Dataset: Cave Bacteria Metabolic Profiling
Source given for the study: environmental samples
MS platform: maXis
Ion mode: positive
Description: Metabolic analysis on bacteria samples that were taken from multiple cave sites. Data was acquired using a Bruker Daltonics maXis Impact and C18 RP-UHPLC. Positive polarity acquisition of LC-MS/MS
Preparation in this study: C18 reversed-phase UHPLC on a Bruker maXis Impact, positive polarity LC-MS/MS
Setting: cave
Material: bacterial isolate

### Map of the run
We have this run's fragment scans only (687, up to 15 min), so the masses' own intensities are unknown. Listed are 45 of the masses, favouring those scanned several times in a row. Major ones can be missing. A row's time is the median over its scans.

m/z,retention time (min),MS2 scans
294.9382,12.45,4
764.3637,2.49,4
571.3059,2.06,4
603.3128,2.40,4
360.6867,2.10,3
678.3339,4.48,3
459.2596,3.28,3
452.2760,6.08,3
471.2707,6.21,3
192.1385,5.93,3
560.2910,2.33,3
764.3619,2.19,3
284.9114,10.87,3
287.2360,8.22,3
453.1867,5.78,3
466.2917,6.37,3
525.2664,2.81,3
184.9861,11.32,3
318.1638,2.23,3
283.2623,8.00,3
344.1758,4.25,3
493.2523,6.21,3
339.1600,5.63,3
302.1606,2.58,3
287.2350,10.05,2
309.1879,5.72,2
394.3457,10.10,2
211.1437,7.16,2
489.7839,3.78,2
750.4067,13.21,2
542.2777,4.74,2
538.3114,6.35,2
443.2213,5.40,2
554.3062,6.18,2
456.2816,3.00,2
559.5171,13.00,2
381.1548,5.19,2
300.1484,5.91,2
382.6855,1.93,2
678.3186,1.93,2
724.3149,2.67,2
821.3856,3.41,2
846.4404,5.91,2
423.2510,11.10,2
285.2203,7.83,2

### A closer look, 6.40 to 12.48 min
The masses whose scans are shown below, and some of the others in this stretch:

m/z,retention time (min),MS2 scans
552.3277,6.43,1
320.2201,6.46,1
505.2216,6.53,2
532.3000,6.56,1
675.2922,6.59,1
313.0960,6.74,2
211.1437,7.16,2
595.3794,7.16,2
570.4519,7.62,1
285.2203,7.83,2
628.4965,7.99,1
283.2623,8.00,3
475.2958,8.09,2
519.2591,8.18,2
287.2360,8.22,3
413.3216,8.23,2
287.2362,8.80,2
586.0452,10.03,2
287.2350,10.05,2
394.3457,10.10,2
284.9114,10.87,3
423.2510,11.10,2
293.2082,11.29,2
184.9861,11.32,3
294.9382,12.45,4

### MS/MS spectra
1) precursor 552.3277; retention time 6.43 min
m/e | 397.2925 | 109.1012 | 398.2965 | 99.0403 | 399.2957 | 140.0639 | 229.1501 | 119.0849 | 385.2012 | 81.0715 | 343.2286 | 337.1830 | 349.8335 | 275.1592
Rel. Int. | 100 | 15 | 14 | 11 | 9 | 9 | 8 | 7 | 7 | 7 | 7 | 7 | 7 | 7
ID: By mass alone: 81.0715 C6H9+.

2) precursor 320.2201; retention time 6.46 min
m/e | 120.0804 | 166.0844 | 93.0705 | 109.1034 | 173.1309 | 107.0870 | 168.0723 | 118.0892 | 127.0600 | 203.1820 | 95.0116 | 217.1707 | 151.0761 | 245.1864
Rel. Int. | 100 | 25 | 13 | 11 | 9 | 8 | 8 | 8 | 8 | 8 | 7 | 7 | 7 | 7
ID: C19H30NO3+; most likely C19H29NO3 as [M+H]+. No structure assigned. Likely class: Carboxylic acids and derivatives.
Assigned peaks:
- 203.1820 = C15H23+
- 173.1309 = C13H17+
- 151.0761 = C9H11O2+
- 120.0804 = C8H10N+
- 107.0870 = C8H11+
- 95.0116 = C5H3O2+
- 93.0705 = C7H9+
Structure candidates for C19H29NO3 [M+H]+, most likely first:
- Phe-C10:0, CCCCCCCCCC(=O)NC(Cc1ccccc1)C(=O)O, p=14%
- other, p=86%

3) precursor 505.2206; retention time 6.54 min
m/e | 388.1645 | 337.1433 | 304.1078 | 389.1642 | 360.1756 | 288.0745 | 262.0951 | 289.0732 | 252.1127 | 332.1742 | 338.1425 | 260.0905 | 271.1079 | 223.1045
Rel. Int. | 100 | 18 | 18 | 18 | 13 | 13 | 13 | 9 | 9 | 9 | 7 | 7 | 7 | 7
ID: Unknown.

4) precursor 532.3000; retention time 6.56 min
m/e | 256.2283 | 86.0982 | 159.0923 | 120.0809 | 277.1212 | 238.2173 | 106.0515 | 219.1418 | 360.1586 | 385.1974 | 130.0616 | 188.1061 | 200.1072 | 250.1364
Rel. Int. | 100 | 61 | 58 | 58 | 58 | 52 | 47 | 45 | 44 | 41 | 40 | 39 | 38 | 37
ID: By mass alone: 86.0982 C5H12N+. Possible markers: 86.0982 (leucine or isoleucine immonium).

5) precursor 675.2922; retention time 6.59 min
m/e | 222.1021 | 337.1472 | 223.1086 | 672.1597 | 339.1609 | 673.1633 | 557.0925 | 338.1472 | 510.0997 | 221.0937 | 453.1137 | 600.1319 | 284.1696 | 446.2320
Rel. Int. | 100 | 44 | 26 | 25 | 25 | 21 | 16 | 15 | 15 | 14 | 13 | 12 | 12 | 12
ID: Unassigned.

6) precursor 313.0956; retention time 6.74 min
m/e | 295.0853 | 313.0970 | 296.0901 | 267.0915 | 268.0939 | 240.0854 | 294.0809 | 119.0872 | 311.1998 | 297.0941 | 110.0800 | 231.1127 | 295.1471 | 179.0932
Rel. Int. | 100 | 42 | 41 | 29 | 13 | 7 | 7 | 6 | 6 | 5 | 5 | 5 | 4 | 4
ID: Precursor loses H2O to 295.0853, CH2O2 to 267.0915.

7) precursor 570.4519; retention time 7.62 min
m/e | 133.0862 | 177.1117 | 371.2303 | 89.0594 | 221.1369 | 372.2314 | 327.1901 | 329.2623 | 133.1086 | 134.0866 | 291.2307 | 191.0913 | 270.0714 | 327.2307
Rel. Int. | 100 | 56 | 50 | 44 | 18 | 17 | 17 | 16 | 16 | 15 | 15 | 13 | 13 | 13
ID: C29H64NO9+; most likely C29H60O9 as [M+NH4]+. No structure assigned. A better scan would help confirm this.
Assigned peaks:
- 371.2303 = C16H35O9+
- 291.2307 = C19H31O2+
- 221.1369 = C10H21O5+
- 191.0913 = C8H15O5+
- 177.1117 = C8H17O4+
- 133.0862 = C6H13O3+
- 89.0594 = C4H9O2+
Structure candidates for C29H60O9 [M+NH4]+, most likely first:
- CCCCCCCCCCCC(C)OCCOCCOCCOCCOCCOCCOCCOCCO, p=20%
- CCCCCCCCCCCCCOCCOCCOCCOCCOCCOCCOCCOCCO, p=13%
- other, p=67%

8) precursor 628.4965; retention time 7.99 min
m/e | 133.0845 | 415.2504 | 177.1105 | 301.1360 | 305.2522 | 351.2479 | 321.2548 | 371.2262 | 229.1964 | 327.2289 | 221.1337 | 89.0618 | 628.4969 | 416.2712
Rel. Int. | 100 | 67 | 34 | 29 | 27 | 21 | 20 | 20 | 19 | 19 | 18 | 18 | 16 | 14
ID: Tentative composition C32H70NO10+.
Assigned peaks:
- 628.4969 = C32H70NO10+ precursor
- 415.2504 = C18H39O10+
- 371.2262 = C16H35O9+
- 327.2289 = C22H31O2+
- 321.2548 = C24H33+
- 229.1964 = C17H25+
- 221.1337 = C17H17+
- 177.1105 = C8H17O4+
- 133.0845 = C6H13O3+

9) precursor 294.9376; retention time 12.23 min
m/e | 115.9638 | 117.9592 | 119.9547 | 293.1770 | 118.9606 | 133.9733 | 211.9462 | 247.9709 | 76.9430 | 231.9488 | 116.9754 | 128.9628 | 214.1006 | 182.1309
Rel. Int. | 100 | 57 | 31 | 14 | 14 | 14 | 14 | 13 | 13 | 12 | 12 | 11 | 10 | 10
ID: No annotation.

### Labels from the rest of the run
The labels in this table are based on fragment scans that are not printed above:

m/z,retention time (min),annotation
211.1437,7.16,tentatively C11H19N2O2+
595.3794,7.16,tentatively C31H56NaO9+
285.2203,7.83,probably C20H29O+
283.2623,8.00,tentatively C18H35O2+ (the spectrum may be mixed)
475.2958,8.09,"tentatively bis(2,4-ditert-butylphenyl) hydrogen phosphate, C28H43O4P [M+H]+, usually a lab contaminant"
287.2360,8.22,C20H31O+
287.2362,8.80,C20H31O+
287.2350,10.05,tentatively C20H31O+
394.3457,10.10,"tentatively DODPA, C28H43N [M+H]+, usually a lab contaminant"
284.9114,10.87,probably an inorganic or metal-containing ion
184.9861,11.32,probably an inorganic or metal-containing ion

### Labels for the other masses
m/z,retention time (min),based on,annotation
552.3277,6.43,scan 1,unknown
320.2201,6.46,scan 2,probably C19H29NO3 [M+H]+
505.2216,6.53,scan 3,unknown
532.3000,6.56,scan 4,unknown
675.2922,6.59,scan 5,unknown
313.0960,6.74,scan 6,unknown
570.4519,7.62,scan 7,probably C29H60O9 [M+NH4]+
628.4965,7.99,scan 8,tentatively C32H70NO10+
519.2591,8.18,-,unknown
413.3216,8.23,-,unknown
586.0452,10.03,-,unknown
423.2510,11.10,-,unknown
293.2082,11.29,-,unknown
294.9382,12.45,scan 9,unknown